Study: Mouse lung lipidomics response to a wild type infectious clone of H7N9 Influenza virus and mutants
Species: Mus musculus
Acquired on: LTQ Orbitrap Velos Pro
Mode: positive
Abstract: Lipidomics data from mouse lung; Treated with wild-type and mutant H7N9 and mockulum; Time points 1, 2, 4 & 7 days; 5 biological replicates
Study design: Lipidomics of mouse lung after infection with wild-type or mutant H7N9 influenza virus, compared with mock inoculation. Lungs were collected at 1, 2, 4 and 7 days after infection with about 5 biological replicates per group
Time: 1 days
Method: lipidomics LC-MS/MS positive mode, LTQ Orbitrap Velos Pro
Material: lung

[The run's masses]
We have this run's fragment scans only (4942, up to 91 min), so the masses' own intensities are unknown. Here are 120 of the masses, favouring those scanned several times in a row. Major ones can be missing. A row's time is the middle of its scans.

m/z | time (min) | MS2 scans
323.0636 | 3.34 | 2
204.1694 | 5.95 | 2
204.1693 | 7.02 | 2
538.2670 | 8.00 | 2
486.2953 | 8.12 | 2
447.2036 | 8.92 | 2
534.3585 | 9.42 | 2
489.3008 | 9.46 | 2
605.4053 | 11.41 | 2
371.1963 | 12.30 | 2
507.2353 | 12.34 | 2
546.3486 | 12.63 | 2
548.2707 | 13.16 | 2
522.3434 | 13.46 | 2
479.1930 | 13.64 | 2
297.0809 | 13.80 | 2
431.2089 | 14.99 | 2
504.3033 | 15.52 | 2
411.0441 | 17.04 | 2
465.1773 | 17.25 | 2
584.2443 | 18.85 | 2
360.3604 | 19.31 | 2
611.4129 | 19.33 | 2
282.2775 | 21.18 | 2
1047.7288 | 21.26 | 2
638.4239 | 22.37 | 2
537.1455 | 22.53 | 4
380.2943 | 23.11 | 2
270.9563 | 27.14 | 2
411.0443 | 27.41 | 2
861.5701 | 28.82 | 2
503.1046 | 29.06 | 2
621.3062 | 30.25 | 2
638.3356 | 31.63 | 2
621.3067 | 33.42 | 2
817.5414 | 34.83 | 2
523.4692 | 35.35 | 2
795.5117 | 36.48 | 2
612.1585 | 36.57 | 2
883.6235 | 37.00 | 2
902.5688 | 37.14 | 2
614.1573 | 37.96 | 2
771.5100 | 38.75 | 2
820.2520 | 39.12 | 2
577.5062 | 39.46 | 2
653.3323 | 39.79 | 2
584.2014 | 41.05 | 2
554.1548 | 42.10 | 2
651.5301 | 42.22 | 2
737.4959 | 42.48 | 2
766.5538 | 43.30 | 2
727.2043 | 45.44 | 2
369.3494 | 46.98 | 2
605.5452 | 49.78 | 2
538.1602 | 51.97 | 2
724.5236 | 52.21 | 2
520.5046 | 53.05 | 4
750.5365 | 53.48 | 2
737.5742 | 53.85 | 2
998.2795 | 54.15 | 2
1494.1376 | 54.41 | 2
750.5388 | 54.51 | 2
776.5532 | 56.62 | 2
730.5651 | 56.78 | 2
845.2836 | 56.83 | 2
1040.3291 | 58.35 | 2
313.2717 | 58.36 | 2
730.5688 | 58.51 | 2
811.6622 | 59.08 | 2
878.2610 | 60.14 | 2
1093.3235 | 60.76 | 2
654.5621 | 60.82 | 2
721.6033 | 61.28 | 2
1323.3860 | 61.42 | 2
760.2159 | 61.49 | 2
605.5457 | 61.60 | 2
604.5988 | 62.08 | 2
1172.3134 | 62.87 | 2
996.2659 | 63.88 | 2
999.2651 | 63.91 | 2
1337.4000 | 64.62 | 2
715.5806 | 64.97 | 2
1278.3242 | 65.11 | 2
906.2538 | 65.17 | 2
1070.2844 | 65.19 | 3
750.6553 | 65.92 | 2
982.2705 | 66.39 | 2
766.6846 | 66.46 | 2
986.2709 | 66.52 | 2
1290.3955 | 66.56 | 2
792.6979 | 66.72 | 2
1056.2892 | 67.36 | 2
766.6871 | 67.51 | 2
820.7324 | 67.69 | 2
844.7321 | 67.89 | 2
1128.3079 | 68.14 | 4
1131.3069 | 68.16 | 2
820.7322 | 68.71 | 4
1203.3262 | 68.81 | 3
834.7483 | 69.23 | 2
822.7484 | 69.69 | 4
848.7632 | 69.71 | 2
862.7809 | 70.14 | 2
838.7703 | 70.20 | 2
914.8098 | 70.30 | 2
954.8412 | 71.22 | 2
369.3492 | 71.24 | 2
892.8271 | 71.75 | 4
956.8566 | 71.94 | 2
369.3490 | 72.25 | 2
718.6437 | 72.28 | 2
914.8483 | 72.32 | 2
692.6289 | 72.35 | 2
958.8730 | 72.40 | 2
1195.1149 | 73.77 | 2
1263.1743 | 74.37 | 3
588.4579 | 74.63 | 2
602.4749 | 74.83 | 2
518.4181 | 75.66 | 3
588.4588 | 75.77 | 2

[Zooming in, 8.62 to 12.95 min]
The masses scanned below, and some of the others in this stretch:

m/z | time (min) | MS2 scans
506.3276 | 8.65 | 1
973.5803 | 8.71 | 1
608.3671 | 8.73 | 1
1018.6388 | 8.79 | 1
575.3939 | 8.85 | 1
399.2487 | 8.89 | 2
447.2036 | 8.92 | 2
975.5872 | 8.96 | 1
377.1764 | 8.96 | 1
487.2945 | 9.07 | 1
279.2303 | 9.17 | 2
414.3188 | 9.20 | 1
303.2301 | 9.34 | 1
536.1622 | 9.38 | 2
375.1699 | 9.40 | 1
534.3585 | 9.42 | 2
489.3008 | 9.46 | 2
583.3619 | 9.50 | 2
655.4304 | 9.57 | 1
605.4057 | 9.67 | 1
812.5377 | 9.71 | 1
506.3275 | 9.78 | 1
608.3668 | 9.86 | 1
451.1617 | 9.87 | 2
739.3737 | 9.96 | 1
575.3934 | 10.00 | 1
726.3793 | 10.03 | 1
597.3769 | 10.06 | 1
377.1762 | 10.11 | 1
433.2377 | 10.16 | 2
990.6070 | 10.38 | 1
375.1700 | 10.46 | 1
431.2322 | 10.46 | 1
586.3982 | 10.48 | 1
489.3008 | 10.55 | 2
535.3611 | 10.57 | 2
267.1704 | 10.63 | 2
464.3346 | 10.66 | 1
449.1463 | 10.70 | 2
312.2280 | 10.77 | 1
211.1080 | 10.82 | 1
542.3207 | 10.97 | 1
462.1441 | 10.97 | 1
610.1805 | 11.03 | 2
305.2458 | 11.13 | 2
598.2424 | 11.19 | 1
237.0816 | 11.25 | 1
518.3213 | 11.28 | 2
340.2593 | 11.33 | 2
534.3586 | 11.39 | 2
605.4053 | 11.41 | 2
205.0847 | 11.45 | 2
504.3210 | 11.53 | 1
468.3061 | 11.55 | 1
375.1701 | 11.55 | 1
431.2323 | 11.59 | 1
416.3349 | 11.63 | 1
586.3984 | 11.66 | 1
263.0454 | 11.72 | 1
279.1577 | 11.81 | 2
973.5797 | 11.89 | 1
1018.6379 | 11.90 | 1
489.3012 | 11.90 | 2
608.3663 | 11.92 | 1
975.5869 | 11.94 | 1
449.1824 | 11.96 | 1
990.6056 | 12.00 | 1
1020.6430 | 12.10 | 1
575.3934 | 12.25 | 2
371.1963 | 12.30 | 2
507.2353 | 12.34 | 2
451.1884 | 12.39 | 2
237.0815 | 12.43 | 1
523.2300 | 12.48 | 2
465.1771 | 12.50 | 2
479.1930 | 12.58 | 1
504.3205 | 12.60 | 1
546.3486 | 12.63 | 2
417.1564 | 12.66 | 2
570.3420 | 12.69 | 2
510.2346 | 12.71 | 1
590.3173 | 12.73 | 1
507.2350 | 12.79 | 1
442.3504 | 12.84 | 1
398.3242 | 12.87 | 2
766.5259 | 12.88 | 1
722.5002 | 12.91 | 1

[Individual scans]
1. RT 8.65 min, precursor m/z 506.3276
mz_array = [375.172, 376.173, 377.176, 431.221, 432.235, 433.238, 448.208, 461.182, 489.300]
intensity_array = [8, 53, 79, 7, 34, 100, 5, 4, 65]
No annotation.

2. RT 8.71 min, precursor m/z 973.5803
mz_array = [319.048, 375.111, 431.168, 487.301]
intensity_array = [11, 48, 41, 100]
Tentative composition C58H87O8P2+. Another ion of the same compound would help confirm this.

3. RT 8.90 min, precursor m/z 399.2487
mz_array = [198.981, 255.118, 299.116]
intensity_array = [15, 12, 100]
Ion formula C18H40O7P+; adduct and structure open. This scan alone may not settle the call. Some main peaks are unassigned, so the spectrum may be mixed.

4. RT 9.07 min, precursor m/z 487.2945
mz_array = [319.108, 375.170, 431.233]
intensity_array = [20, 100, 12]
Likely formula C29H43O4P ([M+H]+, ion C29H44O4P+). (p = 0.94).
Possible structures for C29H43O4P [M+H]+ (probability): 0.52 CC(C)(C)c1cc2c(c(C(C)(C)C)c1)OP(=O)(O)Oc1c(cc(C(C)(C)C)cc1C(C)(C)C)C2; 0.04 CC(C)(C)c1ccc2c(C(C)(C)C)c1Cc1c(C(C)(C)C)ccc(c1C(C)(C)C)OP(=O)(O)O2; 0.04 COP1(=O)Oc2c(cc(C(C)(C)C)cc2C(C)(C)C)-c2cc(C(C)(C)C)cc(C(C)(C)C)c2O1; 0.04 CC(C)(C)c1cc2c(c(C(C)(C)C)c1)Cc1c(cc(C(C)(C)C)cc1C(C)(C)C)OP(=O)(O)O2; 0.36 something else
Peak formulas, by exact mass: 319.108 C17H20O4P+; 375.170 C21H28O4P+; 431.233 C25H36O4P+ (C4H8 lost)

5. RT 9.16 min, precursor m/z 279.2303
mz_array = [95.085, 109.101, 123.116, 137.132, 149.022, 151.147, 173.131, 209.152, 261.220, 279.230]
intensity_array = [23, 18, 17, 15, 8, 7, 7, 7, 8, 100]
Ion formula C18H31O2+; adduct and structure open. (p = 1.00).
Peak formulas, by exact mass: 95.085 C7H11+; 109.101 C8H13+; 123.116 C9H15+; 137.132 C10H17+; 151.147 C11H19+; 209.152 C13H21O2+ (C5H10 lost); 261.220 C18H29O+ (H2O lost); 279.230 C18H31O2+ (precursor)

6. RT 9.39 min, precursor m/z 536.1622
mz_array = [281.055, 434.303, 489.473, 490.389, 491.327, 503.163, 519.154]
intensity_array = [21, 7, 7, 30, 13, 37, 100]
Likely siloxane background ion. This scan alone may not settle the call. (p = 0.93)

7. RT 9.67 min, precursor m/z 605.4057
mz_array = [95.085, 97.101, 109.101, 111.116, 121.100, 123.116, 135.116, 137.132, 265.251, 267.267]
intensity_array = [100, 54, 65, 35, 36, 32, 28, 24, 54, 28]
Fragments with one fitting formula: 137.132 C10H17+, 135.116 C10H15+, 123.116 C9H15+, 121.100 C9H13+, 111.116 C8H15+, 109.101 C8H13+, 97.101 C7H13+, 95.085 C7H11+.

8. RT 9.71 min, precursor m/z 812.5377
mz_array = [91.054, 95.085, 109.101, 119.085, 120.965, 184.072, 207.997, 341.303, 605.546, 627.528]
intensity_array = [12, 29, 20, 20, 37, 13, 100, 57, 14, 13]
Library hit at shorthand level: PS 38:4 | C44H78NO10P | [M+H]+. Only the total of carbons and double bonds is known.
Peak formulas, by exact mass: 91.054 C7H7+; 95.085 C7H11+; 109.101 C8H13+; 119.085 C9H11+; 184.072 C5H15NO4P+; 341.303 C21H41O3+

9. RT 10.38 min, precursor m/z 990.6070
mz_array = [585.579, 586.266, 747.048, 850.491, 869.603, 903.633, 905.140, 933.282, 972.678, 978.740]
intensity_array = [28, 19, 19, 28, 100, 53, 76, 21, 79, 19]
Tentative composition C58H90NO8P2+. Another ion of the same compound would help confirm this.

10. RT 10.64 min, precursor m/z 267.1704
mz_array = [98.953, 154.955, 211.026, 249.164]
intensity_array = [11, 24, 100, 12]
Ion formula C12H28O4P+; adduct and structure open. This scan alone may not settle the call. Some main peaks are unassigned, so the spectrum may be mixed.

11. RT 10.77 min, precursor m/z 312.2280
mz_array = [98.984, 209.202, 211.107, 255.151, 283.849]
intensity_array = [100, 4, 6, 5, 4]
Tentative composition C14H35NO4P+. This scan alone may not settle the call. (p = 0.71).
Peak formulas, by exact mass: 98.984 H4O4P+

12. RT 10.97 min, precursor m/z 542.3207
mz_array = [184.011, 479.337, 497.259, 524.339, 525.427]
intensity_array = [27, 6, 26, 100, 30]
Tentative composition C28H49NO7P+. This scan alone may not settle the call. Some main peaks are unassigned, so the spectrum may be mixed.

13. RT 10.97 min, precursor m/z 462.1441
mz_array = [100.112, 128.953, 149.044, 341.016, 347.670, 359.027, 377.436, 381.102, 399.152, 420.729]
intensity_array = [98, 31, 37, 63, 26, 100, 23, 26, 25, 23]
Fragments with one fitting formula: 100.112 C6H14N+.

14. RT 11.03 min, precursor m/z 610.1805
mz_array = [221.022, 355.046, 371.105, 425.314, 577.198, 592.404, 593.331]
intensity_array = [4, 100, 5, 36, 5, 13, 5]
Likely siloxane background ion. This scan alone may not settle the call. (p = 0.93)

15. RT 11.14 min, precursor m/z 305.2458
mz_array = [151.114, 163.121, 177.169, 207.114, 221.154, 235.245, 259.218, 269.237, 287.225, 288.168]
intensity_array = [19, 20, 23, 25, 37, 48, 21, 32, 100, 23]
Tentative composition C20H33O2+. Some main peaks are unassigned, so the spectrum may be mixed.

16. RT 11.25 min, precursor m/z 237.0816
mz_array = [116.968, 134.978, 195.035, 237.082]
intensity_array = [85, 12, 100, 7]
Likely inorganic or metal-containing ion. (p = 0.93)

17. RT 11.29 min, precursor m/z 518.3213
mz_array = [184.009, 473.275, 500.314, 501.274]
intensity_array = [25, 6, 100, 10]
Ion formula C26H49NO7P+; adduct and structure open. This scan alone may not settle the call.

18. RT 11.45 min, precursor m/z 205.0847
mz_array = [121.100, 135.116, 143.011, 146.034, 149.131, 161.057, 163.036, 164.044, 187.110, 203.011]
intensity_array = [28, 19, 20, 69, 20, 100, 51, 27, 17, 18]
Tentative composition C12H13O3+. The call may need more than this one scan.

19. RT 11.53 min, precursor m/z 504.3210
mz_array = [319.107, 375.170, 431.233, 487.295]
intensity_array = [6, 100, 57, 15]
Tentative composition C29H47NO4P+. (p = 0.59).
Possible structures for C29H43O4P [M+NH4]+ (probability): 0.46 CC(C)(C)c1cc2c(c(C(C)(C)C)c1)OP(=O)(O)Oc1c(cc(C(C)(C)C)cc1C(C)(C)C)C2; 0.54 something else
Peak formulas, by exact mass: 319.107 C17H20O4P+; 375.170 C21H28O4P+; 431.233 C25H36O4P+ (C4H11N lost); 487.295 C29H44O4P+ (NH3 lost)

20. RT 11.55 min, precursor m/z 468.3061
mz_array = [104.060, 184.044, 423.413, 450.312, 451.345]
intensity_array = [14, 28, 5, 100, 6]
Tentative composition C22H47NO7P+. Some main peaks are unassigned, so the spectrum may be mixed.

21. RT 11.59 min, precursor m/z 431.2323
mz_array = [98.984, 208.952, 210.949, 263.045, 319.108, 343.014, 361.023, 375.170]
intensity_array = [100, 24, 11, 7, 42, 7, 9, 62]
Tentative formulas, best first: C25H36O4P+ 0.13. Precursor loses C4H8 to 375.170.

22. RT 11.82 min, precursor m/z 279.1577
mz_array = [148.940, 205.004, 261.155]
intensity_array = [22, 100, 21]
Ion formula C16H23O4+; adduct and structure open. This scan alone may not settle the call. Some main peaks are unassigned, so the spectrum may be mixed.

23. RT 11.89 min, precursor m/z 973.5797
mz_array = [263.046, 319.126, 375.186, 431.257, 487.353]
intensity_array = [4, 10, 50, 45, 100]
Tentative composition C58H87O8P2+. Another ion of the same compound would help confirm this. (p = 0.66).
Peak formulas, by exact mass: 263.046 C13H12O4P+; 431.257 C29H35O3+

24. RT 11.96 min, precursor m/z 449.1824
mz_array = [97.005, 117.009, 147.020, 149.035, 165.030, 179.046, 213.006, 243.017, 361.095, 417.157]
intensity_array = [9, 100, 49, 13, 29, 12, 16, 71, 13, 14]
Tentative composition C20H35O7P2+. (p = 0.58).
Peak formulas, by exact mass: 97.005 CH6O3P+; 147.020 C5H8O3P+; 149.035 C5H10O3P+; 165.030 C5H10O4P+; 179.046 C6H12O4P+; 213.006 C5H11O5P2+; 243.017 C6H13O6P2+; 361.095 C15H23O6P2+ (C5H12O lost); 417.157 C19H31O6P2+ (CH4O lost)

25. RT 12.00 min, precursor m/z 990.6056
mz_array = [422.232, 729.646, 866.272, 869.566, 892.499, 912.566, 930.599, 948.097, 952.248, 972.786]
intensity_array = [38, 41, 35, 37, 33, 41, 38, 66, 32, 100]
Tentative composition C58H90NO8P2+. Another ion of the same compound would help confirm this.

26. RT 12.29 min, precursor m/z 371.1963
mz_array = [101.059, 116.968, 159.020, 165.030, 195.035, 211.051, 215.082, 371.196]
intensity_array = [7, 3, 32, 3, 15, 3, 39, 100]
Likely metal adduct ion. (p = 0.51)

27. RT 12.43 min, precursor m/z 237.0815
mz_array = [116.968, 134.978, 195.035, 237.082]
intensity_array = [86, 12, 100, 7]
Likely inorganic or metal-containing ion. (p = 0.93)

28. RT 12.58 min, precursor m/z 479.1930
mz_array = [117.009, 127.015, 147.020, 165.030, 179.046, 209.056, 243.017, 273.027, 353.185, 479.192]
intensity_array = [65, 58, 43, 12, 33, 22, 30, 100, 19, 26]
Likely formula C21H36O8P2 ([M+H]+, ion C21H37O8P2+). (p = 0.81).
Possible structures for C21H36O8P2 [M+H]+ (probability): 0.13 COP(=O)(OC)OCC1(CO)COP(Oc2ccc(C(C)(C)C)cc2C(C)(C)C)OC1 (in silico); 0.87 something else
Peak formulas, by exact mass: 127.015 C2H8O4P+; 147.020 C5H8O3P+; 165.030 C5H10O4P+; 179.046 C6H12O4P+; 209.056 C7H14O5P+; 243.017 C6H13O6P2+; 273.027 C7H15O7P2+; 353.185 C19H30O4P+; 479.192 C21H37O8P2+ (precursor)

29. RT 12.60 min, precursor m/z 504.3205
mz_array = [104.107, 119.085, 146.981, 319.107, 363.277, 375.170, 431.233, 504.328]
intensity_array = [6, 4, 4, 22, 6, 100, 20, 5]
Tentative composition C29H47NO4P+. (p = 0.83).
Peak formulas, by exact mass: 104.107 C5H14NO+; 119.085 C9H11+; 319.107 C17H20O4P+; 375.170 C21H28O4P+; 431.233 C25H36O4P+ (C4H11N lost)

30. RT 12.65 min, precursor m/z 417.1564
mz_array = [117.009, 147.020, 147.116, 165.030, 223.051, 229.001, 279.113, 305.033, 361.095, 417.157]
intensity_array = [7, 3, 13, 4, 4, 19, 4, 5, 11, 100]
Tentatively CC(C)(C)c1ccc(OP2OCC3(COP(O)OC3)CO2)c(C(C)(C)C)c1 or a related isomer (C19H30O6P2, [M+H]+). (p = 0.51).
Possible structures for C19H30O6P2 [M+H]+ (probability): 0.47 CC(C)(C)c1ccc(OP2OCC3(COP(O)OC3)CO2)c(C(C)(C)C)c1; 0.53 something else
Peak formulas, by exact mass: 147.020 C5H8O3P+; 147.116 C11H15+; 223.051 C11H12O3P+; 229.001 C5H11O6P2+; 279.113 C15H20O3P+; 305.033 C11H15O6P2+; 361.095 C15H23O6P2+ (C4H8 lost); 417.157 C19H31O6P2+ (precursor)

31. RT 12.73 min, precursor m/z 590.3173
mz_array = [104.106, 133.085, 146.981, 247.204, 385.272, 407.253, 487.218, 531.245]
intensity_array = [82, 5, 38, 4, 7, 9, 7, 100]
Probably LPC 22:6, C30H50NO7P, as [M+Na]+. (p = 0.72).
Peak formulas, by exact mass: 104.106 C5H14NO+; 146.981 C2H5NaO4P+; 247.204 C17H27O+; 385.272 C25H37O3+; 487.218 C25H37NaO6P+; 531.245 C27H41NaO7P+ (C3H9N lost)

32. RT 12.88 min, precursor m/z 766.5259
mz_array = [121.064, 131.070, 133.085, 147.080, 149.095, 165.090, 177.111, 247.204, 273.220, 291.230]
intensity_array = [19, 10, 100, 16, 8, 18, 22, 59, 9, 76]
Tentatively CCCCCCCCCc1ccc(OCCOCCOCCOCCOCCOCCOCCOCCOCCOCCOCCOCCO)cc1 or a related isomer (C39H72O13, [M+NH4]+). (p = 0.53).
Possible structures for C39H72O13 [M+NH4]+ (probability): 0.23 CCCCCCCCCc1ccc(OCCOCCOCCOCCOCCOCCOCCOCCOCCOCCOCCOCCO)cc1; 0.04 CCC(C)CCC(CC)c1ccc(OCCOCCOCCOCCOCCOCCOCCOCCOCCOCCOCCOCCO)cc1; 0.03 CCCCCCC(C)(C)c1ccc(OCCOCCOCCOCCOCCOCCOCCOCCOCCOCCOCCOCCO)cc1; 0.70 something else
Peak formulas, by exact mass: 121.064 C8H9O+; 131.070 C6H11O3+; 133.085 C6H13O3+; 147.080 C10H11O+; 149.095 C10H13O+; 165.090 C10H13O2+; 177.111 C8H17O4+; 247.204 C17H27O+; 273.220 C19H29O+; 291.230 C19H31O2+

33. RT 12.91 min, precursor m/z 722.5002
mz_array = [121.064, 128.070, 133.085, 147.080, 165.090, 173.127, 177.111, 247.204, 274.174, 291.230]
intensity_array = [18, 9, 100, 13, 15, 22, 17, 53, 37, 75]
Tentatively CCCCCCCCCc1ccc(OCCOCCOCCOCCOCCOCCOCCOCCOCCOCCOCCO)cc1 or a related isomer (C37H68O12, [M+NH4]+). (p = 0.52).
Possible structures for C37H68O12 [M+NH4]+ (probability): 0.22 CCCCCCCCCc1ccc(OCCOCCOCCOCCOCCOCCOCCOCCOCCOCCOCCO)cc1; 0.05 CCCCCCC(C)(C)c1ccc(OCCOCCOCCOCCOCCOCCOCCOCCOCCOCCOCCO)cc1; 0.05 CCC(C)CCC(CC)c1ccc(OCCOCCOCCOCCOCCOCCOCCOCCOCCOCCOCCO)cc1; 0.04 CCCCCC(C)(CC)c1ccc(OCCOCCOCCOCCOCCOCCOCCOCCOCCOCCOCCO)cc1; 0.64 something else
Peak formulas, by exact mass: 121.064 C8H9O+; 133.085 C6H13O3+; 147.080 C10H11O+; 165.090 C10H13O2+; 177.111 C8H17O4+; 247.204 C17H27O+; 291.230 C19H31O2+

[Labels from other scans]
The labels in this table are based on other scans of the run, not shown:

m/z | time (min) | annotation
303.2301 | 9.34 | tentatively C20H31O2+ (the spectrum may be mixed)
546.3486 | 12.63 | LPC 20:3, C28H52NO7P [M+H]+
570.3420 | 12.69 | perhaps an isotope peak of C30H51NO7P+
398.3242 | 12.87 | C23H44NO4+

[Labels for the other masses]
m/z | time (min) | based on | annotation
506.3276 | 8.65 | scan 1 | unlabelled
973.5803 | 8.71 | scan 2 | tentatively C58H87O8P2+
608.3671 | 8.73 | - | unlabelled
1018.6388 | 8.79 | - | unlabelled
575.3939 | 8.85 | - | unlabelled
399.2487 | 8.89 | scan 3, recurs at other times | probably C18H40O7P+ (the spectrum may be mixed) (perhaps background, or a peak's tail)
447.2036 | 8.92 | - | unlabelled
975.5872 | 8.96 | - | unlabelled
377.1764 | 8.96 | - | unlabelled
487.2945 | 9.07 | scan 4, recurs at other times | probably C29H43O4P [M+H]+ (perhaps background, or a peak's tail)
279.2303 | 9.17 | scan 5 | C18H31O2+
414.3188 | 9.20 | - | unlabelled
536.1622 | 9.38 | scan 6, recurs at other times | probably a siloxane background ion (perhaps background, or a peak's tail)
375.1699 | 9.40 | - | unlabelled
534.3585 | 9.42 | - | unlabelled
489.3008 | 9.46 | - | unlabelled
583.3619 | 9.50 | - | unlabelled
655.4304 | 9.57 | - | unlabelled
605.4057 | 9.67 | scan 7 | unlabelled
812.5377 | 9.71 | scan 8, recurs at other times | putatively PS 38:4, C44H78NO10P [M+H]+ (perhaps background, or a peak's tail)
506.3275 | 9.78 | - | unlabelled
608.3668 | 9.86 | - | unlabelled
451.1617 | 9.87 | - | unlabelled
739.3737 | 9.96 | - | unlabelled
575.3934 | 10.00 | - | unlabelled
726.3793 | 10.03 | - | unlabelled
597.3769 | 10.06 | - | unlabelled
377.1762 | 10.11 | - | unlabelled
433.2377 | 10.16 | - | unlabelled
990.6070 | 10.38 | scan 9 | tentatively C58H90NO8P2+
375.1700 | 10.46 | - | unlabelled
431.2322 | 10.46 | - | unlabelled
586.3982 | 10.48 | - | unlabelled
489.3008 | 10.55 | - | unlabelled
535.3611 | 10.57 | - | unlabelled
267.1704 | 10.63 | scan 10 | probably C12H28O4P+ (the spectrum may be mixed)
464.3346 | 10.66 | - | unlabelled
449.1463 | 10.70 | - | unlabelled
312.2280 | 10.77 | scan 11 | tentatively C14H35NO4P+
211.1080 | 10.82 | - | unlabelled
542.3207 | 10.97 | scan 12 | tentatively C28H49NO7P+ (the spectrum may be mixed)
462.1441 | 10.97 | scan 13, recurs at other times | unlabelled (perhaps background, or a peak's tail)
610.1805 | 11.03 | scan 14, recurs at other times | probably a siloxane background ion (perhaps background, or a peak's tail)
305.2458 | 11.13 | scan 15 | tentatively C20H33O2+ (the spectrum may be mixed)
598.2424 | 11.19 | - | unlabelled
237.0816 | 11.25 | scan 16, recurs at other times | probably an inorganic or metal-containing ion (perhaps background, or a peak's tail)
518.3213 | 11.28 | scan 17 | probably C26H49NO7P+
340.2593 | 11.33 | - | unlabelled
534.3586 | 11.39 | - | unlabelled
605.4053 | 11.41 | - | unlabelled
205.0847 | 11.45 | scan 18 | tentatively C12H13O3+
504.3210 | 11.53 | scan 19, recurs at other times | tentatively C29H47NO4P+ (perhaps background, or a peak's tail)
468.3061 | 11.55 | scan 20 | tentatively C22H47NO7P+ (the spectrum may be mixed)
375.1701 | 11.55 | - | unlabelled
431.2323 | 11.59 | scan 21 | unlabelled
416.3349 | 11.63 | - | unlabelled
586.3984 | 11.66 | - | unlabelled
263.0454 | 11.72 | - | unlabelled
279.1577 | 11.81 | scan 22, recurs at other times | probably C16H23O4+ (the spectrum may be mixed) (perhaps background, or a peak's tail)
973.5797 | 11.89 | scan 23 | tentatively C58H87O8P2+
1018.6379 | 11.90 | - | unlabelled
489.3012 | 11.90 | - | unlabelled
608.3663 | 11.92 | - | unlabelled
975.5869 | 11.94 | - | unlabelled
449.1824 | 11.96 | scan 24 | tentatively C20H35O7P2+
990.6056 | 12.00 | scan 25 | tentatively C58H90NO8P2+
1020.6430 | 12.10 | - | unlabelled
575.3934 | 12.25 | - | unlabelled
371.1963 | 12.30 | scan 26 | probably a metal adduct ion
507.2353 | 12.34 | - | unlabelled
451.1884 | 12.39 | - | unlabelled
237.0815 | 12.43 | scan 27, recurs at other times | probably an inorganic or metal-containing ion (perhaps background, or a peak's tail)
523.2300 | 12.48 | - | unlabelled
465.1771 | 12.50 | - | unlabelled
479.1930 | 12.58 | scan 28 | probably C21H36O8P2 [M+H]+
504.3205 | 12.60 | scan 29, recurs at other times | tentatively C29H47NO4P+ (perhaps background, or a peak's tail)
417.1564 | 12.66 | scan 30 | tentatively CC(C)(C)c1ccc(OP2OCC3(COP(O)OC3)CO2)c(C(C)(C)C)c1 or an isomer, C19H30O6P2 [M+H]+, usually a lab contaminant
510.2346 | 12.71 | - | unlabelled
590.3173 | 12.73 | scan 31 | likely LPC 22:6, C30H50NO7P [M+Na]+
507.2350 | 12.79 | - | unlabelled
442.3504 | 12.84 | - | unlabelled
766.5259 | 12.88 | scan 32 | tentatively CCCCCCCCCc1ccc(OCCOCCOCCOCCOCCOCCOCCOCCOCCOCCOCCOCCO)cc1 or an isomer, C39H72O13 [M+NH4]+, usually a lab contaminant
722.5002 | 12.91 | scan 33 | tentatively CCCCCCCCCc1ccc(OCCOCCOCCOCCOCCOCCOCCOCCOCCOCCOCCO)cc1 or an isomer, C37H68O12 [M+NH4]+, usually a lab contaminant